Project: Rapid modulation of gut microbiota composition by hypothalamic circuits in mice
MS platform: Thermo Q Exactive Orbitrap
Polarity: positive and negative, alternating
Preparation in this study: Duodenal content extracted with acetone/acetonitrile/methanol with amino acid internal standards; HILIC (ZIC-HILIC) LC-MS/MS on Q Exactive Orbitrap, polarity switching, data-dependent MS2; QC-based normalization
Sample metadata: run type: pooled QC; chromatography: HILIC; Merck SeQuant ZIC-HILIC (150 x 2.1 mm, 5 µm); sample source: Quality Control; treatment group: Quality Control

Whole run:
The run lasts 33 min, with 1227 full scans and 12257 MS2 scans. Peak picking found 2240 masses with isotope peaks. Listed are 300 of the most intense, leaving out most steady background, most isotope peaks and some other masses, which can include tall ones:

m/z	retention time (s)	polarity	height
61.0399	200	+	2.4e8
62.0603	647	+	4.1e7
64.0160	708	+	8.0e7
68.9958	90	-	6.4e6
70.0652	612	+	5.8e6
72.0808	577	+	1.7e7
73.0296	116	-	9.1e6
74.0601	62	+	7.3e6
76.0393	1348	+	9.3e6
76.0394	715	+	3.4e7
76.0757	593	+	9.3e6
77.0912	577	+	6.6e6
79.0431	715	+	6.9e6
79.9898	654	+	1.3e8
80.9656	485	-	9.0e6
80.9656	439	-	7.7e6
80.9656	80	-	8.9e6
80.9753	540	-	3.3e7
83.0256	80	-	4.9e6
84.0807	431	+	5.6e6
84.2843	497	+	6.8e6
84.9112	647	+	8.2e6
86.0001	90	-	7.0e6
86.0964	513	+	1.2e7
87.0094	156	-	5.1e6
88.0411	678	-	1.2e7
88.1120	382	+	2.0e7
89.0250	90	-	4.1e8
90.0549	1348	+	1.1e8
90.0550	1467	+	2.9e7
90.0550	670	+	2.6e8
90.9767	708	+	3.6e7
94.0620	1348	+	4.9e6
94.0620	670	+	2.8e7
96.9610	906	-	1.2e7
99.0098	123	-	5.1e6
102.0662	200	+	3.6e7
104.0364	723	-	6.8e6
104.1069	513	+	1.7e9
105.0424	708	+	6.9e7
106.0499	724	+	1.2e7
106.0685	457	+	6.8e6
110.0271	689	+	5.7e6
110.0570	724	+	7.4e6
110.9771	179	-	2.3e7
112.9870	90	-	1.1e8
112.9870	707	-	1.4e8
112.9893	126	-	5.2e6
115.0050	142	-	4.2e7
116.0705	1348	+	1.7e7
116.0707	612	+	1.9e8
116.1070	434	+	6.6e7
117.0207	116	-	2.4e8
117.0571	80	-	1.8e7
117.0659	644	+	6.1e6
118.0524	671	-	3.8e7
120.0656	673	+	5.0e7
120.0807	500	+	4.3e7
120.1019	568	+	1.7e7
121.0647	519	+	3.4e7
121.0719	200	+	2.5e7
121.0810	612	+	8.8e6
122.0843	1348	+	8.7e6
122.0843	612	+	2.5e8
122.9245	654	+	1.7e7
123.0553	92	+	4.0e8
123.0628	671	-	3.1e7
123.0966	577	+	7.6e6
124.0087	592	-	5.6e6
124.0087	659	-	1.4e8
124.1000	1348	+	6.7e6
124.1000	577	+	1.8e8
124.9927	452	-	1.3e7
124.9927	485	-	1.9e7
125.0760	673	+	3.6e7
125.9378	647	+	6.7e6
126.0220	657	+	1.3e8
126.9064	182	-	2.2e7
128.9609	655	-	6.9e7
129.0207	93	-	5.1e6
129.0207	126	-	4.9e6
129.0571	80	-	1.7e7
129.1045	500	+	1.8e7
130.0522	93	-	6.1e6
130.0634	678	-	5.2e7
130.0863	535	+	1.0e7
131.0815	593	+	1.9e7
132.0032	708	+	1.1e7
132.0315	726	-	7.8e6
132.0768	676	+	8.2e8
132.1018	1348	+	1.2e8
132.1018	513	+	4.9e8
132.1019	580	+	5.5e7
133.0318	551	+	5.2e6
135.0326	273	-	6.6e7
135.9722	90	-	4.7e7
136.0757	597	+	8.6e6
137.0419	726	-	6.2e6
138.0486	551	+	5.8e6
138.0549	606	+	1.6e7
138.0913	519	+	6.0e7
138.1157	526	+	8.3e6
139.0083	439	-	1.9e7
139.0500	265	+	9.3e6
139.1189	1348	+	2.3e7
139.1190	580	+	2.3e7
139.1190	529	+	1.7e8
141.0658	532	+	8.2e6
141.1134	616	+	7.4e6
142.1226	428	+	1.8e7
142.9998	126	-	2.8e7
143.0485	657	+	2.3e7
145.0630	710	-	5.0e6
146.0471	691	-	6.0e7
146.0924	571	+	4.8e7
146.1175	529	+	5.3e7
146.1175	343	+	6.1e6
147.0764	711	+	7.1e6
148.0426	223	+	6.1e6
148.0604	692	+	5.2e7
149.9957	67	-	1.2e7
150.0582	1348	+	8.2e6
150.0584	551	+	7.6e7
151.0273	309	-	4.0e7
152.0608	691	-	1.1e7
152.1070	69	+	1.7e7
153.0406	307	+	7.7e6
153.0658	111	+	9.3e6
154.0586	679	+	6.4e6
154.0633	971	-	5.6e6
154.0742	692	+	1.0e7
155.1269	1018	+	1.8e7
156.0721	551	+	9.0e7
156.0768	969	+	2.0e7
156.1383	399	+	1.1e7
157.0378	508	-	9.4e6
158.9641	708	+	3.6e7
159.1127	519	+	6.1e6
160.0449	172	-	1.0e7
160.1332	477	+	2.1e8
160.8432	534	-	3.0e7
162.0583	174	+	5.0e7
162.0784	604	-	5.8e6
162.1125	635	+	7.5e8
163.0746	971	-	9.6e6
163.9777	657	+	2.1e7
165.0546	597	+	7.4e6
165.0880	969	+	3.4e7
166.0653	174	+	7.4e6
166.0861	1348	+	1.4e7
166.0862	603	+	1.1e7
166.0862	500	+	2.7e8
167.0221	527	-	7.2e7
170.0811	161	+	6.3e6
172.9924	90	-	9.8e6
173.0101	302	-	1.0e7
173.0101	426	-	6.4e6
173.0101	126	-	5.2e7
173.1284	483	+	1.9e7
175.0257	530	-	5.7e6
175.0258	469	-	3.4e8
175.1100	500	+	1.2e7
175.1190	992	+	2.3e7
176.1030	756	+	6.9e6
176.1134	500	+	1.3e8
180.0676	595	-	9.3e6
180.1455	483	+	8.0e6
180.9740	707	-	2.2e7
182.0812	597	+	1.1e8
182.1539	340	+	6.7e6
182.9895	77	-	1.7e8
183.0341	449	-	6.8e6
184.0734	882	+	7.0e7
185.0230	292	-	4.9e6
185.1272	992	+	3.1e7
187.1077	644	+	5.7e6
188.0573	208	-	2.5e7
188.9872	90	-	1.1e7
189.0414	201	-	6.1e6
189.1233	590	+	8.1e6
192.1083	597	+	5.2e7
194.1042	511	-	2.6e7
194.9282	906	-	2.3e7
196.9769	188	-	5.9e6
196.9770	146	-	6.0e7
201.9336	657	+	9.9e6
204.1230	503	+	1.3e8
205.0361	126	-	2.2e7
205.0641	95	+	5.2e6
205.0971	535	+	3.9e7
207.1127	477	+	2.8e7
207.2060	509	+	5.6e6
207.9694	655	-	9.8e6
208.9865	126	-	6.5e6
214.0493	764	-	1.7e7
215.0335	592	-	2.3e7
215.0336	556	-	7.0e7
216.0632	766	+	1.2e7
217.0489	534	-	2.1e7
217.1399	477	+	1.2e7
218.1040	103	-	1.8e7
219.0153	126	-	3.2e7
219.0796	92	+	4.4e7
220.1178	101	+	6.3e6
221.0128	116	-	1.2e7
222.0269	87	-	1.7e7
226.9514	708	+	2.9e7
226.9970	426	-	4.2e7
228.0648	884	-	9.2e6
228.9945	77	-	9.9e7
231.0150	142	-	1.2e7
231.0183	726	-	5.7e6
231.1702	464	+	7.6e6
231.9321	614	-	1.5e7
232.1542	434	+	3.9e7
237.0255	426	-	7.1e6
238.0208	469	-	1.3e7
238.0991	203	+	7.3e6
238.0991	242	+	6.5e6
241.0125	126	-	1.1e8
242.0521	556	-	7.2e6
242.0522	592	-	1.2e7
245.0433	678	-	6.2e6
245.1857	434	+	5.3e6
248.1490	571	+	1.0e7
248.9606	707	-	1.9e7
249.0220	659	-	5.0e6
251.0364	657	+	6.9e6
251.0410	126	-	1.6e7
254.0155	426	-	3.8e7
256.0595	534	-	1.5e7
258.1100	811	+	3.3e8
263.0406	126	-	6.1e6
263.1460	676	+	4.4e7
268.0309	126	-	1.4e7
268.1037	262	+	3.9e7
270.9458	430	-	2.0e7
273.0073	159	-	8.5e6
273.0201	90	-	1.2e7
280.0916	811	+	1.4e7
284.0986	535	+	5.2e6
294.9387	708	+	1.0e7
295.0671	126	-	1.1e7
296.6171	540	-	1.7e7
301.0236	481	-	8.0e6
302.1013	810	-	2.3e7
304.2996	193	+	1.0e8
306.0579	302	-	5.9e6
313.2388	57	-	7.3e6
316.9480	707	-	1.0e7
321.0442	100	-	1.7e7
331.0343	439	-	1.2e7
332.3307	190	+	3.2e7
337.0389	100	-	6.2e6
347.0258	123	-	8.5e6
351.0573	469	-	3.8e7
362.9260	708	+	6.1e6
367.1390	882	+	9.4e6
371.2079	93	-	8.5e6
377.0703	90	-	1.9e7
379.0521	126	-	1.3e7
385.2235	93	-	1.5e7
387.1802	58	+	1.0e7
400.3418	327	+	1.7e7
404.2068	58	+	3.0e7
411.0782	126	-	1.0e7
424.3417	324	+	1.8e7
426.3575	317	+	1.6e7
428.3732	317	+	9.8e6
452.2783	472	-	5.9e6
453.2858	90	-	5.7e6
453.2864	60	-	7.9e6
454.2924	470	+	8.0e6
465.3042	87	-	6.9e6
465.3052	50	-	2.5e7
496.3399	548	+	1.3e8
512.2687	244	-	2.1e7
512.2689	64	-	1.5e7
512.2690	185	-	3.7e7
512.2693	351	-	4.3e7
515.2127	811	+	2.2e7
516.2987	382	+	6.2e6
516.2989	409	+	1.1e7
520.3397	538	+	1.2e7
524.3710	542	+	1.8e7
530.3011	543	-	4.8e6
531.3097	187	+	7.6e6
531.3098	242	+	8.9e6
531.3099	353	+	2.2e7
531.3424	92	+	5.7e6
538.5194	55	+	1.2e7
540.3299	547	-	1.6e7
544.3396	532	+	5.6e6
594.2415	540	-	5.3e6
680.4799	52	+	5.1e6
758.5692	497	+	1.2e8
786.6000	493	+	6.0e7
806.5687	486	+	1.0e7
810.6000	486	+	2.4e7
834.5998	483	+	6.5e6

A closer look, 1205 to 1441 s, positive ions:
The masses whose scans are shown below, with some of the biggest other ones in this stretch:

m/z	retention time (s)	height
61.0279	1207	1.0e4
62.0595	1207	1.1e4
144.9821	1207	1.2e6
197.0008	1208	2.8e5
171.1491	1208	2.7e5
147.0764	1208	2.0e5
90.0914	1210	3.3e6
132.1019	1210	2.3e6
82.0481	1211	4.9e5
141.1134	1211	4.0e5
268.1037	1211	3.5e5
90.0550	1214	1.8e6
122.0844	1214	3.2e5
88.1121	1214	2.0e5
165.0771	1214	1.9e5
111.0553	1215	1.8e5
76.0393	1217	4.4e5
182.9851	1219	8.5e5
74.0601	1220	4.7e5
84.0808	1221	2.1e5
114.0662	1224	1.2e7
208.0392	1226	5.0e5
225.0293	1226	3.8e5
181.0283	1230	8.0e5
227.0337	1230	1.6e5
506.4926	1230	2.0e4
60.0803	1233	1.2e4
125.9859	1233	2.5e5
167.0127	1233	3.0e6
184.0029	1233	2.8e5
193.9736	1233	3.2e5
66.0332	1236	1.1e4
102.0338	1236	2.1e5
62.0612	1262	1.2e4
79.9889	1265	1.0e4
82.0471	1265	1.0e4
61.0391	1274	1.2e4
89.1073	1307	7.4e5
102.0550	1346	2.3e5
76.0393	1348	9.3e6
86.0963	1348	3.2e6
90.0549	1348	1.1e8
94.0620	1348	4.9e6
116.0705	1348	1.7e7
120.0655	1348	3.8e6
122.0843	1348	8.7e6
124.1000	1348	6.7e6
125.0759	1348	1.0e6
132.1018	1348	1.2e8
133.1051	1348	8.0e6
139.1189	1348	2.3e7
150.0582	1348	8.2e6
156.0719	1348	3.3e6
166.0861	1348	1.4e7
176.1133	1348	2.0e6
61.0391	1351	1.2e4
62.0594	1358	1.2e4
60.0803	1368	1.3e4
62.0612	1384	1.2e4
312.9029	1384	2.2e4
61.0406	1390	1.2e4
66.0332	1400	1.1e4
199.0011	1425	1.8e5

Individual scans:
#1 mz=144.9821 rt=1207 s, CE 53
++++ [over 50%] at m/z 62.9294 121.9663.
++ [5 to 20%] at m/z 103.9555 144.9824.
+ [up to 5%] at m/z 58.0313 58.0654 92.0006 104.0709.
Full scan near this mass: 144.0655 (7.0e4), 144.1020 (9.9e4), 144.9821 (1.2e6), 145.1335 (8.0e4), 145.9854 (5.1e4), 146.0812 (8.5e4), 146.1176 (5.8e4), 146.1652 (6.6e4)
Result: Likely inorganic or metal-containing ion. Estimated probability 0.80.

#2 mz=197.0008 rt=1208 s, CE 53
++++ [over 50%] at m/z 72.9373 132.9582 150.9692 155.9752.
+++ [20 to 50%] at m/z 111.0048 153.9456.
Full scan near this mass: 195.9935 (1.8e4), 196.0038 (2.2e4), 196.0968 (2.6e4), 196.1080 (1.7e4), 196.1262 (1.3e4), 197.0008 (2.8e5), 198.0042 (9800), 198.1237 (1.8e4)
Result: Likely inorganic or metal-containing ion. Estimated probability 0.65.

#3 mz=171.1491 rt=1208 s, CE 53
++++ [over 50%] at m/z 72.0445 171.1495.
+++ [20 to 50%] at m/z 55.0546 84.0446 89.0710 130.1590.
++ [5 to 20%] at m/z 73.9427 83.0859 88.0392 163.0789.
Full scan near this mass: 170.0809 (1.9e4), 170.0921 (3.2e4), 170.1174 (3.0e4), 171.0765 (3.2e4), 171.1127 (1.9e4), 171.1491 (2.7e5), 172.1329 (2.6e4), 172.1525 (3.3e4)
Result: Assigned product ions: 89.0710 C3H9N2O+, 72.0445 C3H6NO+. [M+H]+ of C9H18N2O; best candidate, uncertain: 3-Cyclohexyl-1,1-dimethylurea, CN(C)C(=O)NC1CCCCC1. Estimated probability 0.59.
Possible structures for C9H18N2O [M+H]+ (probability):
  3-Cyclohexyl-1,1-dimethylurea, CN(C)C(=O)NC1CCCCC1, p=0.59
  N,N,4,4,6-pentamethyl-5,6-dihydro-1,3-oxazin-2-amine, CC1CC(C)(C)N=C(N(C)C)O1, p=0.10
  none of these, p=0.31

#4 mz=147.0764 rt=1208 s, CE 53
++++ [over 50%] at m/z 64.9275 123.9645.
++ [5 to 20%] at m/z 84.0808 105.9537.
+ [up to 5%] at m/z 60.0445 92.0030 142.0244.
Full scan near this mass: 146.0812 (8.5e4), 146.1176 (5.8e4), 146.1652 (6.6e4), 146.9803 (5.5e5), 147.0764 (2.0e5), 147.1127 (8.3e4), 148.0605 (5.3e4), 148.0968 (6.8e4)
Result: The ion is C5H11N2O3+. Much of the strong signal is not assigned to this ion. The spectrum may be mixed.

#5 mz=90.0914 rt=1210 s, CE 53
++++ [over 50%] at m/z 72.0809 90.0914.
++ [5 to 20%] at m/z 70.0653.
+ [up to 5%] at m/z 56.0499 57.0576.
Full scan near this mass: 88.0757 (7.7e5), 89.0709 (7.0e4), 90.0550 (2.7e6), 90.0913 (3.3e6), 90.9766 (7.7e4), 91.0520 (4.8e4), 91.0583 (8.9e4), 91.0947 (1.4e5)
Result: Mass differences fit H2O to 72.0809. [M+H]+ of C4H11NO, probably Dimethylethanolamine, CN(C)CCO. Estimated probability 0.77. Likely class: Organonitrogen compounds.
Possible structures for C4H11NO [M+H]+ (probability):
  Dimethylethanolamine, CN(C)CCO, p=0.77
  none of these, p=0.23

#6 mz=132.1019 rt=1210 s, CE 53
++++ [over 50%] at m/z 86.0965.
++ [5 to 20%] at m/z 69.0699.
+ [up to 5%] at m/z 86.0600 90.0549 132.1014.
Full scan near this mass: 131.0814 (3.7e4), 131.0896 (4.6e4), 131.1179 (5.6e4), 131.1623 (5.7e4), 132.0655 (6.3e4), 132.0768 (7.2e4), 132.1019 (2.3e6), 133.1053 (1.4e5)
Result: Mass differences fit CH2O2 to 86.0965. [M+H]+ of C6H13NO2; a weak lead is Isoleucine, CCC(C)C(N)C(=O)O or something close to it. Estimated probability 0.53. Likely class: Carboxylic acids and derivatives.
Possible structures for C6H13NO2 [M+H]+ (probability):
  Isoleucine, CCC(C)C(N)C(=O)O, p=0.35
  Leucine, CC(C)CC(N)C(=O)O, p=0.09
  Norleucine, CCCCC(N)C(=O)O, p=0.03
  none of these, p=0.53

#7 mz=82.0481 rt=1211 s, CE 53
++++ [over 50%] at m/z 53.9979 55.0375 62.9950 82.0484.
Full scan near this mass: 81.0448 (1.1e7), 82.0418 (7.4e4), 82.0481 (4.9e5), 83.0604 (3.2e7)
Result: Mass differences fit HCN to 55.0375. The ion is C4H5N2+. What was isolated is the M+1 isotope of that ion.

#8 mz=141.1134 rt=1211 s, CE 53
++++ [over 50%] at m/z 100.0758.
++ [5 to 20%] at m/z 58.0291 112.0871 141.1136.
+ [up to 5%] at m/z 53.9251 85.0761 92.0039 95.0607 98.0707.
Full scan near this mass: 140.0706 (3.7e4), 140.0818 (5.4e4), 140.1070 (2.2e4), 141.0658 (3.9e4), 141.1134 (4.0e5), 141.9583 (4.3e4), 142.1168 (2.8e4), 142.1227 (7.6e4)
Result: The ion is C6H13N4+.

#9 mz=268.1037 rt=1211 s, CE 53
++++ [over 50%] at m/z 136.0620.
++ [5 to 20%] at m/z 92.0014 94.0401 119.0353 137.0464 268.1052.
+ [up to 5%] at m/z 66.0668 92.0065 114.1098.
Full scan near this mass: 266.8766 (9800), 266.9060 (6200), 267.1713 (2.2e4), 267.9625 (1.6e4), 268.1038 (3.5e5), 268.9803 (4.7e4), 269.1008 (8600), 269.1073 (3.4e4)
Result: Mass differences fit C5H8O4 to 136.0620. [M+H]+ of C10H13N5O4, probably Adenosine, Nc1ncnc2c1ncn2C1OC(CO)C(O)C1O. Estimated probability 0.84. Likely class: Purine nucleosides.
Possible structures for C10H13N5O4 [M+H]+ (probability):
  Adenosine, Nc1ncnc2c1ncn2C1OC(CO)C(O)C1O, p=0.84
  none of these, p=0.16

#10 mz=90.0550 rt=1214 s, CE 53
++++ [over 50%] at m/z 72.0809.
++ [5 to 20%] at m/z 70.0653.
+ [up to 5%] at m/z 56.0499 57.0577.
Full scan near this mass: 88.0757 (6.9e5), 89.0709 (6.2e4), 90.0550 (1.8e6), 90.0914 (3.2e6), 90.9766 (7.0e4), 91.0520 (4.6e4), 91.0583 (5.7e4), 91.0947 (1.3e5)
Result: The ion is C3H8NO2+. Much of the strong signal is not assigned to this ion. The spectrum may be mixed.

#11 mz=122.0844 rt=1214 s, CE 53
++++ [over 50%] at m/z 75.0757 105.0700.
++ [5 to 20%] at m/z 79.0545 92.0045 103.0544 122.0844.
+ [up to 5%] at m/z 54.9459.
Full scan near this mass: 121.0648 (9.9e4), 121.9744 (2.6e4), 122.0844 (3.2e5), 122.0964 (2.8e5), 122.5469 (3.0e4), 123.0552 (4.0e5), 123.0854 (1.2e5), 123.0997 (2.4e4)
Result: No confident match or formula. The spectrum may be mixed.

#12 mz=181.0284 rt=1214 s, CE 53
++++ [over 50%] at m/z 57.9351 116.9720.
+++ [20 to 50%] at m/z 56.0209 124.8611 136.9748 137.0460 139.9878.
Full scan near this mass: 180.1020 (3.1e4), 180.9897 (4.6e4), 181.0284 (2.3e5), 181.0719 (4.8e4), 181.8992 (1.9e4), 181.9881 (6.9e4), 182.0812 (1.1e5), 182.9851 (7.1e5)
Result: Likely inorganic or metal-containing ion. Estimated probability 0.80.

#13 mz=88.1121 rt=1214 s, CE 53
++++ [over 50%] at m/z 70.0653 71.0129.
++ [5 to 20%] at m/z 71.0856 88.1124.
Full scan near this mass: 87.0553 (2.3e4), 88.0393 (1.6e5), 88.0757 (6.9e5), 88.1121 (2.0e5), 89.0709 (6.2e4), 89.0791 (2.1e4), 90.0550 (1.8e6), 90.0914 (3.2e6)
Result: The ion is C5H14N+. The spectrum may be mixed.

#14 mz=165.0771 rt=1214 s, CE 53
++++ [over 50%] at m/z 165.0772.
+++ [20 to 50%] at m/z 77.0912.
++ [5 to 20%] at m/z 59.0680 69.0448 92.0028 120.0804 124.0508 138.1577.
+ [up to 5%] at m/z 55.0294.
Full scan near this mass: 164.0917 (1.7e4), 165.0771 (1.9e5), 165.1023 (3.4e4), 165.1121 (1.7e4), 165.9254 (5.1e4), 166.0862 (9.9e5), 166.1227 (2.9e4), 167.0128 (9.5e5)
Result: The ion is C7H9N4O+. This scan alone may not settle the call.

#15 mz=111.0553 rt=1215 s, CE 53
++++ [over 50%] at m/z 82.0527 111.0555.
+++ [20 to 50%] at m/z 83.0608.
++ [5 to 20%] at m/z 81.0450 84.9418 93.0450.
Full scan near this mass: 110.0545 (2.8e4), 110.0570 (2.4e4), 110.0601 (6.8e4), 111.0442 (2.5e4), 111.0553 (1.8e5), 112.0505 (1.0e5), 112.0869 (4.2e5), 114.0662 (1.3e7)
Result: Mass differences fit H2O to 93.0450, CO to 83.0608, CH2O to 81.0450. Assigned product ions: 93.0450 C5H5N2+, 83.0608 C4H7N2+, 81.0450 C4H5N2+. [M+H]+ of C5H6N2O, probably Imidazole-4-acetaldehyde, O=CCc1c[nH]cn1. Estimated probability 0.81. Likely class: Azoles.
Possible structures for C5H6N2O [M+H]+ (probability):
  Imidazole-4-acetaldehyde, O=CCc1c[nH]cn1, p=0.81
  none of these, p=0.19

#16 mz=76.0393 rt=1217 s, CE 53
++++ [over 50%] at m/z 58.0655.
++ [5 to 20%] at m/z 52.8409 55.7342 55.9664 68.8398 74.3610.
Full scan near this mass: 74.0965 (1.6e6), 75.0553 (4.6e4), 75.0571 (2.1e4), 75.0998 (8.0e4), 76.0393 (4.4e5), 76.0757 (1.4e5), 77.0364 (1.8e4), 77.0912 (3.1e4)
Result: Tentative composition C2H6NO2+. This scan alone may not settle the call. Much of the strong signal is not assigned to this ion.

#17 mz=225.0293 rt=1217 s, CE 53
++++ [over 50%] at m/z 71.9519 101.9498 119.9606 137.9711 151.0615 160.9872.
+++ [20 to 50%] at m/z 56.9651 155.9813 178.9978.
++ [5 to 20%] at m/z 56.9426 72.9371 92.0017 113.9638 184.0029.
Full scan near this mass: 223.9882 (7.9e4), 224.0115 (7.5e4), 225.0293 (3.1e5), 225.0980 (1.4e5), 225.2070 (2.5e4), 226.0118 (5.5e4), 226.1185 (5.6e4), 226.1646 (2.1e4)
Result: Likely inorganic or metal-containing ion. Estimated probability 0.80.

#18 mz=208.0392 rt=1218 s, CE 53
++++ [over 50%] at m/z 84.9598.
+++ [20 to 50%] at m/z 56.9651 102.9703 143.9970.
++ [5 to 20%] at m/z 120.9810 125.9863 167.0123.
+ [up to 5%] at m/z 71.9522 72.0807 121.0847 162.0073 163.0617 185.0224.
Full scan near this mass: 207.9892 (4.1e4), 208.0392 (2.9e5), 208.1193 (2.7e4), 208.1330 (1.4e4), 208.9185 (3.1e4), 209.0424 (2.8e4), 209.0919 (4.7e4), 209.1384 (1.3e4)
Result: Likely inorganic or metal-containing ion. Estimated probability 0.80.

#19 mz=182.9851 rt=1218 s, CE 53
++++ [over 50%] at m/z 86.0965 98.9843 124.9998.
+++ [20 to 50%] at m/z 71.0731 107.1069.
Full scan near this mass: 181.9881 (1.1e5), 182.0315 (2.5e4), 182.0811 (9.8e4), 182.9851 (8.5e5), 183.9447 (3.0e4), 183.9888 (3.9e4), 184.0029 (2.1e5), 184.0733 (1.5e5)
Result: Likely inorganic or metal-containing ion. This scan alone may not settle the call. Estimated probability 0.78.

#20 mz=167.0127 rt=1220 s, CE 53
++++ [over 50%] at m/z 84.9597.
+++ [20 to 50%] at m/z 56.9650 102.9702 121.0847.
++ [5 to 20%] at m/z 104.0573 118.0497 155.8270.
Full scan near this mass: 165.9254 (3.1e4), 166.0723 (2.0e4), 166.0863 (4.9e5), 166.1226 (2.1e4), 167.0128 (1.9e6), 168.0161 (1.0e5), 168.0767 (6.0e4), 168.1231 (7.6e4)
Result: Likely inorganic or metal-containing ion. Estimated probability 0.80.

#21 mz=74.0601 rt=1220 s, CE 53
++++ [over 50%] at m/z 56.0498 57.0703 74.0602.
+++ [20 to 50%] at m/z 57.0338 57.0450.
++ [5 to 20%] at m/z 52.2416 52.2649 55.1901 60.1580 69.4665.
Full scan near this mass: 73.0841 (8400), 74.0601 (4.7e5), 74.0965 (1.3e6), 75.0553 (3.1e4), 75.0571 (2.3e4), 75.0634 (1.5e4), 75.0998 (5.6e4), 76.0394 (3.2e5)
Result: Mass differences fit NH3 to 57.0338, H2O to 56.0498. Ion C3H8NO+, likely [M+H]+ of C3H7NO; structure open. Estimated probability 0.90. The spectrum may be mixed.
Possible structures for C3H7NO [M+H]+ (probability):
  Aminoacetone, CC(=O)CN, p=0.42
  Acetone oxime, CC(C)=NO, p=0.06
  N-Methylacetamide, CNC(C)=O, p=0.03
  3-Aminopropanal, NCCC=O, p=0.03
  none of these, p=0.46

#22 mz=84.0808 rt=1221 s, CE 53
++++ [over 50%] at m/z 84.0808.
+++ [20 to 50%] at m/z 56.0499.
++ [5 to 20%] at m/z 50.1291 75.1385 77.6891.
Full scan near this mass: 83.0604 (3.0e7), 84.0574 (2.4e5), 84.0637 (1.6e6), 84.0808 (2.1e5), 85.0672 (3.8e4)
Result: Mass differences fit C2H4 to 56.0499. The ion is C5H10N+. This scan alone may not settle the call. The spectrum may be mixed.

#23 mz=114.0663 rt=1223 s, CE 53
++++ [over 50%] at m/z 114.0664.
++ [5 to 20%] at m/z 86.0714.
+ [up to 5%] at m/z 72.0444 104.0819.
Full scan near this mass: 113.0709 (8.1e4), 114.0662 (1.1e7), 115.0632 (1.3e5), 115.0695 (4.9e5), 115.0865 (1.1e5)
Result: Mass differences fit CO to 86.0714. Assigned product ions: 86.0714 C3H8N3+, 72.0444 C3H6NO+. [M+H]+ of C4H7N3O, probably Creatinine, CN1CC(=O)NC1=N. Estimated probability 0.71.
Possible structures (probability):
  Creatinine, CN1CC(=O)NC1=N as [M+H]+, p=0.71
  Creatine, CN(CC(=O)O)C(=N)N as [M+H-H2O]+, p=0.05
  none of these, p=0.24

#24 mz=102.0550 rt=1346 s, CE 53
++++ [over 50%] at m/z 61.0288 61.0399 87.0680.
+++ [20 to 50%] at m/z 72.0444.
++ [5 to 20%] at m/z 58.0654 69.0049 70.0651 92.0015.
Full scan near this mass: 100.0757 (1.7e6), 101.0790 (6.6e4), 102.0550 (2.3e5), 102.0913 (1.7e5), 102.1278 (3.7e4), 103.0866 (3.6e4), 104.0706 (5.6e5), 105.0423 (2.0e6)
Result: Assigned ions: 72.0444 C3H6NO+, 61.0288 C2H5O2+, 58.0654 C3H8N+. The ion is C4H8NO2+. The spectrum may be mixed.

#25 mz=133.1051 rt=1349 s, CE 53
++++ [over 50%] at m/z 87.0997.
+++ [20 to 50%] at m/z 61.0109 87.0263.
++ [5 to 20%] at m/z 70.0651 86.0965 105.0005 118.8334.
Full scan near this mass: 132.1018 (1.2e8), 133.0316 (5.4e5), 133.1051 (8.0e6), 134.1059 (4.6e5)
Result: Mass differences fit CH2O2 to 87.0997. The ion is C6H14NO2+. What was isolated is the M+1 isotope of that ion.

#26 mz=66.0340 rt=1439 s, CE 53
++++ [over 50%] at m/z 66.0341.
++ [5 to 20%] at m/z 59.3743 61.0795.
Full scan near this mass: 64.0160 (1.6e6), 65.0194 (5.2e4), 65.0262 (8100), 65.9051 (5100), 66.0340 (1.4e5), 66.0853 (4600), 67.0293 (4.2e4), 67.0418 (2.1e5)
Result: Tentative composition C4H4N+. Another ion of the same compound would help confirm this.

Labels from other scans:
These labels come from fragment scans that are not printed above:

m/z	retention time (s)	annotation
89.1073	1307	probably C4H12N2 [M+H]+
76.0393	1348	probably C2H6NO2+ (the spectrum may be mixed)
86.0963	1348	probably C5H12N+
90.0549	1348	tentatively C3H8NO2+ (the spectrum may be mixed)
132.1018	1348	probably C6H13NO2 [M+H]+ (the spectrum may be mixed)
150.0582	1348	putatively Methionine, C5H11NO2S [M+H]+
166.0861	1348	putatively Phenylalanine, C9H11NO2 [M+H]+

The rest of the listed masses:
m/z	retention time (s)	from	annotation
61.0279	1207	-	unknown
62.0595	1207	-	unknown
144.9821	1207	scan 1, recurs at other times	probably an inorganic or metal-containing ion (perhaps background, or a peak's tail)
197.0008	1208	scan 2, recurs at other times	probably an inorganic or metal-containing ion (perhaps background, or a peak's tail)
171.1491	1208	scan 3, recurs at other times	tentatively 3-Cyclohexyl-1,1-dimethylurea, C9H18N2O [M+H]+ (perhaps background, or a peak's tail)
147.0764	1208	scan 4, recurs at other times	probably C5H11N2O3+ (the spectrum may be mixed) (perhaps background, or a peak's tail)
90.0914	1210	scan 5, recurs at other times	likely Dimethylethanolamine, C4H11NO [M+H]+ (perhaps background, or a peak's tail)
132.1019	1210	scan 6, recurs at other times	tentatively Isoleucine or an isomer, C6H13NO2 [M+H]+ (perhaps background, or a peak's tail)
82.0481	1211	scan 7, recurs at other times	perhaps an isotope peak of C4H5N2+ (perhaps background, or a peak's tail)
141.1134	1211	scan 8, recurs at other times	probably C6H13N4+ (perhaps background, or a peak's tail)
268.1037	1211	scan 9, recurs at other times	likely Adenosine, C10H13N5O4 [M+H]+ (perhaps background, or a peak's tail)
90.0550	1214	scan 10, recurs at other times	probably C3H8NO2+ (the spectrum may be mixed) (perhaps background, or a peak's tail)
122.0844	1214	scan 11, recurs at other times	unknown (perhaps background, or a peak's tail)
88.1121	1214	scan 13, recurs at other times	probably C5H14N+ (the spectrum may be mixed) (perhaps background, or a peak's tail)
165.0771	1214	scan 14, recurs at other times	probably C7H9N4O+ (perhaps background, or a peak's tail)
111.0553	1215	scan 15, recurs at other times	likely Imidazole-4-acetaldehyde, C5H6N2O [M+H]+ (perhaps background, or a peak's tail)
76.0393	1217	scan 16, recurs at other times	tentatively C2H6NO2+ (the spectrum may be mixed) (perhaps background, or a peak's tail)
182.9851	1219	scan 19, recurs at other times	probably an inorganic or metal-containing ion (perhaps background, or a peak's tail)
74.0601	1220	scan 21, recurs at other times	probably C3H7NO [M+H]+ (the spectrum may be mixed) (perhaps background, or a peak's tail)
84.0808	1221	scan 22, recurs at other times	probably C5H10N+ (the spectrum may be mixed) (perhaps background, or a peak's tail)
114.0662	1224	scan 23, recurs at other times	likely Creatinine, C4H7N3O [M+H]+ (perhaps background, or a peak's tail)
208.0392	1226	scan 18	probably an inorganic or metal-containing ion
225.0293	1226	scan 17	probably an inorganic or metal-containing ion
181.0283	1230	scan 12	probably an inorganic or metal-containing ion
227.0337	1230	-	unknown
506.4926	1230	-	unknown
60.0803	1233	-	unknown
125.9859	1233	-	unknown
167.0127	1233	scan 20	probably an inorganic or metal-containing ion
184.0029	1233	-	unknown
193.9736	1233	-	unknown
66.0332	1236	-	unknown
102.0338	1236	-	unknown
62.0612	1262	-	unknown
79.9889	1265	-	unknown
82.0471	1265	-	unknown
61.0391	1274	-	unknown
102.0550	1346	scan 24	probably C4H8NO2+ (the spectrum may be mixed)
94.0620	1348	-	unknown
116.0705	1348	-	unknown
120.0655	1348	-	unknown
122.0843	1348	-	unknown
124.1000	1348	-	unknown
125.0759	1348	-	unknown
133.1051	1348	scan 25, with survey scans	probably an isotope peak of 132.1018
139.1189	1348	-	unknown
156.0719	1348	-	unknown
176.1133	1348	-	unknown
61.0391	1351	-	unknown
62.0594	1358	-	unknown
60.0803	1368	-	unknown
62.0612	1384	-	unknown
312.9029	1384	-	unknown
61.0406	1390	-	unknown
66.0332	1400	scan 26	tentatively C4H4N+
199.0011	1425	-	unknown